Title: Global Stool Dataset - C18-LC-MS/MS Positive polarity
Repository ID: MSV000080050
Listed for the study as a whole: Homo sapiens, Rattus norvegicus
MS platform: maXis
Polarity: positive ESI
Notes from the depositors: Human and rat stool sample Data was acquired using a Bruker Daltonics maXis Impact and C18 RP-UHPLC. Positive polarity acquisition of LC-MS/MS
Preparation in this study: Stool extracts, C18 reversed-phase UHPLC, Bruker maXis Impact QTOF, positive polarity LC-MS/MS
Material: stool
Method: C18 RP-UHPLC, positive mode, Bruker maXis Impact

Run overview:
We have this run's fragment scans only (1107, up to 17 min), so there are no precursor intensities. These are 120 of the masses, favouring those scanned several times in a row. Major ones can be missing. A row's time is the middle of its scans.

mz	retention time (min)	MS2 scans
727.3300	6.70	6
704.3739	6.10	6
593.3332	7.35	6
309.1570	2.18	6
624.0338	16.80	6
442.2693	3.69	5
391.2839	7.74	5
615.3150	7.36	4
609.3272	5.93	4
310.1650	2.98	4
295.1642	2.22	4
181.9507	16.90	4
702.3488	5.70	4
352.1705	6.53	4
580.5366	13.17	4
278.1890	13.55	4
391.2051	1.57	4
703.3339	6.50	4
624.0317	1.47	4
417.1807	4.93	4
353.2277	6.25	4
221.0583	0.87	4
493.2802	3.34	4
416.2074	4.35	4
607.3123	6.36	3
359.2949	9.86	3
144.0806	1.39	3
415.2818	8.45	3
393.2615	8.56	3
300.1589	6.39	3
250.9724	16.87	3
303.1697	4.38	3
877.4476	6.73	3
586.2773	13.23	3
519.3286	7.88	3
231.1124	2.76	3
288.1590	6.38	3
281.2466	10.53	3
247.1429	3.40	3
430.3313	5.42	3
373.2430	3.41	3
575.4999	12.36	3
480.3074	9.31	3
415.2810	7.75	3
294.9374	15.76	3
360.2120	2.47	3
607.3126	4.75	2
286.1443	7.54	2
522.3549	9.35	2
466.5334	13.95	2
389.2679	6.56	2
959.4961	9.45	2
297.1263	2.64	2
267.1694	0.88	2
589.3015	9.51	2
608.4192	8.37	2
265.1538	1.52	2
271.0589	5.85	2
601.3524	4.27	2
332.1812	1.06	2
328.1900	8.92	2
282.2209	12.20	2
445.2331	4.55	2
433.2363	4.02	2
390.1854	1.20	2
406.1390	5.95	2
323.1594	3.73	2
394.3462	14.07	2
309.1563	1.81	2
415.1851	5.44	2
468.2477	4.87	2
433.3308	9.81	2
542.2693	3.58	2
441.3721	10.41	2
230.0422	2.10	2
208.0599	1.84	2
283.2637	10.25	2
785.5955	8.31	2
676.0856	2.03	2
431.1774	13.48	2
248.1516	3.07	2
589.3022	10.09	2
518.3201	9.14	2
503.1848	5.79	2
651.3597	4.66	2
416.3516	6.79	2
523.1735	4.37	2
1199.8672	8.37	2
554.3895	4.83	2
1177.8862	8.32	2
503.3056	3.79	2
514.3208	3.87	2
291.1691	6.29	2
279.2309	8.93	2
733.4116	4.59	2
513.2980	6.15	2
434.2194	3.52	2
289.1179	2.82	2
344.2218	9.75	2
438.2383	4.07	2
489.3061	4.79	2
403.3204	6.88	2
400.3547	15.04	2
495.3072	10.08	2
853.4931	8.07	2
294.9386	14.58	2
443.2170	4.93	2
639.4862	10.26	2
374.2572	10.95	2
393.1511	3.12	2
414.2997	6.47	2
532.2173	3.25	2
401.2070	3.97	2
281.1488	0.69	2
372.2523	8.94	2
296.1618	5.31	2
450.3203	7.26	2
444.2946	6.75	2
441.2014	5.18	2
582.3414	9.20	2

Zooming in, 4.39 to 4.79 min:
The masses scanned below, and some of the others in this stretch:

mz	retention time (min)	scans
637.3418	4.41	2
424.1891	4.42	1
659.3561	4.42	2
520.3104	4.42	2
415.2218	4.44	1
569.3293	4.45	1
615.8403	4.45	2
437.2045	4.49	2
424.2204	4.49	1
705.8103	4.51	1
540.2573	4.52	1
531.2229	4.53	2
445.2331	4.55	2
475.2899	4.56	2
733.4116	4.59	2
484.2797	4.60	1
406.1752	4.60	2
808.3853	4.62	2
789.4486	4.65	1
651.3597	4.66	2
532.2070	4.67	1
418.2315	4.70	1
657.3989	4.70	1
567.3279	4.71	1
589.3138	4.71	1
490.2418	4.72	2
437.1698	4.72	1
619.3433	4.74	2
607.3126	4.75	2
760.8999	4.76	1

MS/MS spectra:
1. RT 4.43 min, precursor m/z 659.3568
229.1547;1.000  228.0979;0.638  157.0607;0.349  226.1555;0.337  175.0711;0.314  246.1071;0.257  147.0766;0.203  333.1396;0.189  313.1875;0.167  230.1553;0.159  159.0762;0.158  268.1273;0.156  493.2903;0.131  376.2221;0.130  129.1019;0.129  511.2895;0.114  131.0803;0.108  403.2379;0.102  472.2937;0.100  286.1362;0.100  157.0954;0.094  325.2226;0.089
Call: Fragments with one fitting formula: 159.0762 C6H11N2O3+, 157.0607 C6H9N2O3+, 129.1019 C6H13N2O+. Formula: undetermined. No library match.

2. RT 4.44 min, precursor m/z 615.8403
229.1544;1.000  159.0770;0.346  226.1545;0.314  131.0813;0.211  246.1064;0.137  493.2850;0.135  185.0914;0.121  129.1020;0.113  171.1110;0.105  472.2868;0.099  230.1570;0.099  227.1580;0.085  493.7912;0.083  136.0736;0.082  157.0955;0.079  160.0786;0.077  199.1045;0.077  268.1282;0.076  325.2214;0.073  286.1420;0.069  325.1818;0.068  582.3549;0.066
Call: Fragments with one fitting formula: 131.0813 C5H11N2O2+, 129.1020 C6H13N2O+. Formula: undetermined. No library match.

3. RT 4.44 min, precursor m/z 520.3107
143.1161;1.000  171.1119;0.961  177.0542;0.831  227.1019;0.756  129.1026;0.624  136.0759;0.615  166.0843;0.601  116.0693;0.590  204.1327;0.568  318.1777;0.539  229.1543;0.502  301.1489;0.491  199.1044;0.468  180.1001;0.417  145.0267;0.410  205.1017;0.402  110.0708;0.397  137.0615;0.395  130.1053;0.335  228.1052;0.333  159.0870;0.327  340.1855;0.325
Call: Fragments with one fitting formula: 136.0759 C8H10NO+, 110.0708 C5H8N3+. Commonly read as 136.0759 (tyrosine immonium), 110.0708 (histidine immonium), though other structures fit. Formula: undetermined. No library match.

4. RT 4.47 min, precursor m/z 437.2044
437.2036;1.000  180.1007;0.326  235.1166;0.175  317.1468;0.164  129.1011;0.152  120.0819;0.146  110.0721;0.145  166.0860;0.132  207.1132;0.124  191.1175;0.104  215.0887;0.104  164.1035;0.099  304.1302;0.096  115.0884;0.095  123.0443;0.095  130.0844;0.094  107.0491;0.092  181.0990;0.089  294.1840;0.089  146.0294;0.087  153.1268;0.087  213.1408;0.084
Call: Fragments with one fitting formula: 153.1268 C10H17O+, 123.0443 C7H7O2+, 107.0491 C7H7O+. Formula: undetermined. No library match.

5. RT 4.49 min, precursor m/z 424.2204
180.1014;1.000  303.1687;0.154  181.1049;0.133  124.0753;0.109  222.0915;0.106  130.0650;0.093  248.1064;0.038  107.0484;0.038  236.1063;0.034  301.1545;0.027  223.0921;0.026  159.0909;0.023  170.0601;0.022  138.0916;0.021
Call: Fragments with one fitting formula: 130.0650 C9H8N+, 124.0753 C7H10NO+. Formula: undetermined. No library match.

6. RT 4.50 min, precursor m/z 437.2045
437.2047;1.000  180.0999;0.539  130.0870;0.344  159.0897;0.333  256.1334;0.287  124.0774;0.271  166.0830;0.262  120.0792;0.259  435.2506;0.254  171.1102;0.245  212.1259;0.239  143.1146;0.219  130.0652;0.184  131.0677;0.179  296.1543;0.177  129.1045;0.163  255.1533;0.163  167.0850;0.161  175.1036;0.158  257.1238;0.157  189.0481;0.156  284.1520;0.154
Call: Fragments with one fitting formula: 130.0652 C9H8N+. Commonly read as 130.0652 (indole methylene), though other structures fit. Formula: undetermined. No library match.

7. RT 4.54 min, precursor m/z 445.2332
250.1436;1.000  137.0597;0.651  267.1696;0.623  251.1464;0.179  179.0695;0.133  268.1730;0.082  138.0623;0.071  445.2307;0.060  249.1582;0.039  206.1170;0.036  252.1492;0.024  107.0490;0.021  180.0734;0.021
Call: Tentatively JBIR-94, COc1cc(CCC(=O)NCCCCNC(=O)CCc2ccc(O)c(OC)c2)ccc1O (C24H32N2O6, [M+H]+).
Possible structures for C24H32N2O6 [M+H]+ (probability): 67% JBIR-94, COc1cc(CCC(=O)NCCCCNC(=O)CCc2ccc(O)c(OC)c2)ccc1O | 33% other

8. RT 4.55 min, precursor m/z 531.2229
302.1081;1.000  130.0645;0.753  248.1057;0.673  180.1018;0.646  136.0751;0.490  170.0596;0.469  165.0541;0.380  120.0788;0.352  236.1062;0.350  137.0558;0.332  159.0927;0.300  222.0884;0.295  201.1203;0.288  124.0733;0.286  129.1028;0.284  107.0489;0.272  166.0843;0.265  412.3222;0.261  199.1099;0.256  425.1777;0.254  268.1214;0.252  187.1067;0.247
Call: Fragments with one fitting formula: 136.0751 C8H10NO+, 130.0645 C9H8N+, 107.0489 C7H7O+. Commonly read as 136.0751 (tyrosine immonium), 130.0645 (indole methylene), though other structures fit. Formula: undetermined. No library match.

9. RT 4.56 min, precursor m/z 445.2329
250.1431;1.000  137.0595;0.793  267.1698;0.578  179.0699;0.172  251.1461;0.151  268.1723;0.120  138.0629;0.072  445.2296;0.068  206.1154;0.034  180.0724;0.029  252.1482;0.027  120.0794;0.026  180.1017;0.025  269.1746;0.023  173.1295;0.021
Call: Tentatively JBIR-94, COc1cc(CCC(=O)NCCCCNC(=O)CCc2ccc(O)c(OC)c2)ccc1O (C24H32N2O6, [M+H]+). Class: Phenols.
Possible structures for C24H32N2O6 [M+H]+ (probability): 67% JBIR-94, COc1cc(CCC(=O)NCCCCNC(=O)CCc2ccc(O)c(OC)c2)ccc1O | 33% other

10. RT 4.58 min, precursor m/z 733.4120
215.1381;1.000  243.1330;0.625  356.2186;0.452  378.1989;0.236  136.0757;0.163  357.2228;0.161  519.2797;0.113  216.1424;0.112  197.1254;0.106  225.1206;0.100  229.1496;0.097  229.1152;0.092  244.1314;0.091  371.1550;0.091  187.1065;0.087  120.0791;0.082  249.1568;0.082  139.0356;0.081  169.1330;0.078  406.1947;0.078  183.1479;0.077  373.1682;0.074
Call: Ion C36H57N6O10+, likely [M+H]+ of C36H56N6O10; structure open.

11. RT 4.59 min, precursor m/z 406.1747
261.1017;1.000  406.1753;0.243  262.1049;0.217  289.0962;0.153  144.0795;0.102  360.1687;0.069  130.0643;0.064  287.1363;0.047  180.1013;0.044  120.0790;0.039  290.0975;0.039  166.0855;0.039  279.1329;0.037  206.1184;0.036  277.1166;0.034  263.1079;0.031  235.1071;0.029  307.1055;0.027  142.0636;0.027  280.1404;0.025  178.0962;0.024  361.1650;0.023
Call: Ion C23H24N3O4+, likely [M+H]+ of C23H23N3O4; structure open. Class: Carboxylic acids and derivatives.

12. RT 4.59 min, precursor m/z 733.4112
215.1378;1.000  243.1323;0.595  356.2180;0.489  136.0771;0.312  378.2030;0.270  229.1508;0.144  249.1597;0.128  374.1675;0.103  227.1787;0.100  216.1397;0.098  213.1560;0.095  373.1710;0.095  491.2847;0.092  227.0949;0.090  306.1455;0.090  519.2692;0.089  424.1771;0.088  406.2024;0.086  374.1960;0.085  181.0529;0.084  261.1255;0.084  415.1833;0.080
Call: Ion formula probably C36H57N6O10+.
Possible structures for C36H56N6O10 [M+H]+ (probability): 11% CCC(C)C1NC(=O)C(CO)N(C)C(=O)C(CC(C)C)NC(=O)C(CCC(=O)O)NC(=O)C(CC(C)C)NC(=O)C(Cc2ccc(O)cc2)NC1=O (in silico) | 89% other

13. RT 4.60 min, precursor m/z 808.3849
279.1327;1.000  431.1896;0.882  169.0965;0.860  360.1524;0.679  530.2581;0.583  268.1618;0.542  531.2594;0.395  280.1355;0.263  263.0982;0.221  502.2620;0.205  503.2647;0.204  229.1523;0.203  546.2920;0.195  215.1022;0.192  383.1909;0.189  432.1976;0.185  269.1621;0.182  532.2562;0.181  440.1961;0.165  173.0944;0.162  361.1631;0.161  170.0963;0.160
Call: Fragments with one fitting formula: 170.0963 C12H12N+, 169.0965 C8H13N2O2+. Formula: undetermined. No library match.

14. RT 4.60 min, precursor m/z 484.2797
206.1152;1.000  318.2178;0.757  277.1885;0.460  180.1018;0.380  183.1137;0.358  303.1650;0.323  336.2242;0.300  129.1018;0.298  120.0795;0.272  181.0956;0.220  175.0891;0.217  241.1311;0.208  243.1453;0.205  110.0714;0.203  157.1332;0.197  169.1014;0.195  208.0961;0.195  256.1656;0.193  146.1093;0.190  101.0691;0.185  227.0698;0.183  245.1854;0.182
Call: Fragments with one fitting formula: 157.1332 C8H17N2O+, 129.1018 C6H13N2O+. Formula: undetermined. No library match.

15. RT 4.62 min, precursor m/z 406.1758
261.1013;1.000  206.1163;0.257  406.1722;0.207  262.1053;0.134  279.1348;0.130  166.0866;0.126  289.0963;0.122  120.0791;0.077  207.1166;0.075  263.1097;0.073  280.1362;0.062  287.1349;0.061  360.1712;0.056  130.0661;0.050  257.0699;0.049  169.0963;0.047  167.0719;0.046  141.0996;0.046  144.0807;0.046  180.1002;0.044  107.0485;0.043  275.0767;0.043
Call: Ion formula probably C23H24N3O4+.

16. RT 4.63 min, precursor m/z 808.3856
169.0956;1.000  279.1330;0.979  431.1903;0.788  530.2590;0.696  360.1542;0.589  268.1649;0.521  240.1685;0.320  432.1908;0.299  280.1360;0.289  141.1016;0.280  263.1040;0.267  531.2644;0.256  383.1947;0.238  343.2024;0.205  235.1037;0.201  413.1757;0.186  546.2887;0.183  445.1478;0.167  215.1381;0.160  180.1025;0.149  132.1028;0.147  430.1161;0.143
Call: Fragments with one fitting formula: 141.1016 C7H13N2O+. Formula: undetermined. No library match.

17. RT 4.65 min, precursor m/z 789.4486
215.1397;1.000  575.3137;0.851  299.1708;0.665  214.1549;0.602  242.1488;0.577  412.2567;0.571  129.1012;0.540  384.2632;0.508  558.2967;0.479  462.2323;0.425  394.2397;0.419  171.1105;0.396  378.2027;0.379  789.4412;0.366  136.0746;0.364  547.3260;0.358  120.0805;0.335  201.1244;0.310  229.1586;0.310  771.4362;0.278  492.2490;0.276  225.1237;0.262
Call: Neutral losses: H2O to 771.4362. Ion C38H61N8O10+, likely [M+H]+ of C38H60N8O10; structure open.

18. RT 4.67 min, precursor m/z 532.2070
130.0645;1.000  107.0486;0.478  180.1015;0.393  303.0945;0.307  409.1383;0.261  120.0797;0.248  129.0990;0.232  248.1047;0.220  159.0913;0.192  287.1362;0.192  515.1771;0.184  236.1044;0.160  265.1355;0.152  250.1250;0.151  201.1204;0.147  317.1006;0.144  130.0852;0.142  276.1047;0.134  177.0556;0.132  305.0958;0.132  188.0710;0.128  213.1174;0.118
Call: Fragments with one fitting formula: 159.0913 C10H11N2+, 130.0645 C9H8N+, 107.0486 C7H7O+. Commonly read as 159.0913 (tryptophan immonium), 130.0645 (indole methylene), though other structures fit. Formula: undetermined. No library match.

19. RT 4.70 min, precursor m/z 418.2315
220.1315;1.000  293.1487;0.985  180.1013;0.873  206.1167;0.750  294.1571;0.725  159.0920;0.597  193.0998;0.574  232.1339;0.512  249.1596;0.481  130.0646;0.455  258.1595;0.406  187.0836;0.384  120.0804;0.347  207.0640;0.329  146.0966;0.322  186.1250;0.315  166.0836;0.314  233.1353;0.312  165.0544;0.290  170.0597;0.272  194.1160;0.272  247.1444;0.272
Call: Fragments with one fitting formula: 146.0966 C10H12N+, 130.0646 C9H8N+, 120.0804 C8H10N+. Commonly read as 130.0646 (indole methylene), 120.0804 (phenylalanine immonium), though other structures fit. Formula: undetermined. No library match.

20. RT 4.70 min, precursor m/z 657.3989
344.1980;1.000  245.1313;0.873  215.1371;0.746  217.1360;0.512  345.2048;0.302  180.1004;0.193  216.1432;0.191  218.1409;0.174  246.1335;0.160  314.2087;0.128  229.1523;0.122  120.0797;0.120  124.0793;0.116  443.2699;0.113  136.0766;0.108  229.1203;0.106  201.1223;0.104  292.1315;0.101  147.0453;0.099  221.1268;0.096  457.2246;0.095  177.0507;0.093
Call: Ion C34H53N6O7+, likely [M+H]+ of C34H52N6O7; structure open. A better scan would help confirm this.
Possible structures for C34H52N6O7 [M+H]+ (probability): 44% CC(C)C(N)C(=O)NC(C(=O)NC(C(=O)N1CCCC1C(=O)N1CCCC1C(=O)NC(Cc1ccccc1)C(=O)O)C(C)C)C(C)C | 56% other

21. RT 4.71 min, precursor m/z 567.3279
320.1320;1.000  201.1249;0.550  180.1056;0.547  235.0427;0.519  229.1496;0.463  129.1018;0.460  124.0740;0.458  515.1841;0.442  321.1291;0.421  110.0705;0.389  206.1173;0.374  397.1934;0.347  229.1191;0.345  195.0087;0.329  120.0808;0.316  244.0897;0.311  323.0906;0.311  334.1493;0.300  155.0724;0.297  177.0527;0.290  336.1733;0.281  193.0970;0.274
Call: Fragments with one fitting formula: 129.1018 C6H13N2O+, 120.0808 C8H10N+, 110.0705 C5H8N3+. Commonly read as 120.0808 (phenylalanine immonium), 110.0705 (histidine immonium), though other structures fit. Formula: undetermined. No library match.

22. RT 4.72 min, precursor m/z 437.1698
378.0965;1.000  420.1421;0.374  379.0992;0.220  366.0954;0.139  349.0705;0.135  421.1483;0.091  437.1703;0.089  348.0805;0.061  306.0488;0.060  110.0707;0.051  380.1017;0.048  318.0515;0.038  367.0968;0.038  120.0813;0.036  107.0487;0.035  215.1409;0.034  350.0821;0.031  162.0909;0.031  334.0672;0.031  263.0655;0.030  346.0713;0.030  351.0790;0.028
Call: Neutral losses: NH3 to 420.1421, C3H9N to 378.0965. Fragments with one fitting formula: 110.0707 C5H8N3+. Candidate ion formulas, none certain: C16H29N4O8S+ 0.23. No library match.

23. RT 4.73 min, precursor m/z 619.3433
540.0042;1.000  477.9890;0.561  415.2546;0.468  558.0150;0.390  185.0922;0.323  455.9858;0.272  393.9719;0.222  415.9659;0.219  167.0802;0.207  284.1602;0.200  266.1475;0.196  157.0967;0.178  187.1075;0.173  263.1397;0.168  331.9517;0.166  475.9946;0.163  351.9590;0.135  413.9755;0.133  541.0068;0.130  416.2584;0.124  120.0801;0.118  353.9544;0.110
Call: Ion formula probably C30H47N6O8+. A better scan would help confirm this. Some main peaks are unassigned, so the spectrum may be mixed.

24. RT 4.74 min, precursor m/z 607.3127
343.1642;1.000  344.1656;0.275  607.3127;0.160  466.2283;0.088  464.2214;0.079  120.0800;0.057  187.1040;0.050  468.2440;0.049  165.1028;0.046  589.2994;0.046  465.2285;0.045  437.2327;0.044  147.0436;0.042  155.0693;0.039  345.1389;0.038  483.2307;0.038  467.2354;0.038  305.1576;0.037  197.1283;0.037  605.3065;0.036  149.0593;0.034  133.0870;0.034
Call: Ion C33H43N4O7+, likely [M+H]+ of C33H42N4O7; structure open.

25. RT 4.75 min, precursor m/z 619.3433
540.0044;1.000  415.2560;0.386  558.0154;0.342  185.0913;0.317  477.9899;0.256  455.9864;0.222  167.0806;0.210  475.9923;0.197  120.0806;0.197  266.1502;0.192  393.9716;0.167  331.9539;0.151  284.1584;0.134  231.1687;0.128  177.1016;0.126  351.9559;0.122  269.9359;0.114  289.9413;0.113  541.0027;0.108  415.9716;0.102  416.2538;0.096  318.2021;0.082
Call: Ion formula probably C30H47N6O8+. A better scan would help confirm this. Some main peaks are unassigned, so the spectrum may be mixed.

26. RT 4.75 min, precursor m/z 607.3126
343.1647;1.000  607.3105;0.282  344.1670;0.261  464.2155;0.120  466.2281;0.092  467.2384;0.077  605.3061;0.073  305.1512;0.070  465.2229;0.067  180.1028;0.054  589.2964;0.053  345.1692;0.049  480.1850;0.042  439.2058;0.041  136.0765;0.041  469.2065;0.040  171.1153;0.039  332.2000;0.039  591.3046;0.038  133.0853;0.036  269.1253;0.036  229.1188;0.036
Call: Ion C33H43N4O7+, likely [M+H]+ of C33H42N4O7; structure open.

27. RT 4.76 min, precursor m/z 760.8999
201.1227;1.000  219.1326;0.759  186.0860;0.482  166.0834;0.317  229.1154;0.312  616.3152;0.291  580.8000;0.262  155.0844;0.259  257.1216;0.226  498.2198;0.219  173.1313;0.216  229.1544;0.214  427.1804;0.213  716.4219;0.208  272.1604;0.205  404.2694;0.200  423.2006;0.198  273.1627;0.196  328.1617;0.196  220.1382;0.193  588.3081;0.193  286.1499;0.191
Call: Fragments with one fitting formula: 173.1313 C13H17+, 155.0844 C12H11+. Formula: undetermined. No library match.

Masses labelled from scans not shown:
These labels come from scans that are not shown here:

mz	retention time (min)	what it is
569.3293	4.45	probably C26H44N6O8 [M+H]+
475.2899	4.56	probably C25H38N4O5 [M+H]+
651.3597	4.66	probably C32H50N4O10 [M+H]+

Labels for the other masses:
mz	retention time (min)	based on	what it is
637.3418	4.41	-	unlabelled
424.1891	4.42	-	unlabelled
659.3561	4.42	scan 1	unlabelled
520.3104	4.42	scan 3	unlabelled
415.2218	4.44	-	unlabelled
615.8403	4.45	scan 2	unlabelled
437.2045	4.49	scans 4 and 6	unlabelled
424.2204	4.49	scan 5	unlabelled
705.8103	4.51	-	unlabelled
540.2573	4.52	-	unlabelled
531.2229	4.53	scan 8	unlabelled
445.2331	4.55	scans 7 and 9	tentatively JBIR-94, C24H32N2O6 [M+H]+
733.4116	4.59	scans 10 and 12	probably C36H56N6O10 [M+H]+
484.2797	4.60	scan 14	unlabelled
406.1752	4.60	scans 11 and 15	probably C23H23N3O4 [M+H]+
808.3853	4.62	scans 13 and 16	unlabelled
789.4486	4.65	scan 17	probably C38H60N8O10 [M+H]+
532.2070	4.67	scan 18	unlabelled
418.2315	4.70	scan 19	unlabelled
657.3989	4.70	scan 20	probably C34H52N6O7 [M+H]+
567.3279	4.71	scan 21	unlabelled
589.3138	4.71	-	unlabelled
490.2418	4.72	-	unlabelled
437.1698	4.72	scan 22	unlabelled
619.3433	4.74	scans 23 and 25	tentatively C30H47N6O8+ (the spectrum may be mixed)
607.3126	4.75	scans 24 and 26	probably C33H42N4O7 [M+H]+
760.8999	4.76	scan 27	unlabelled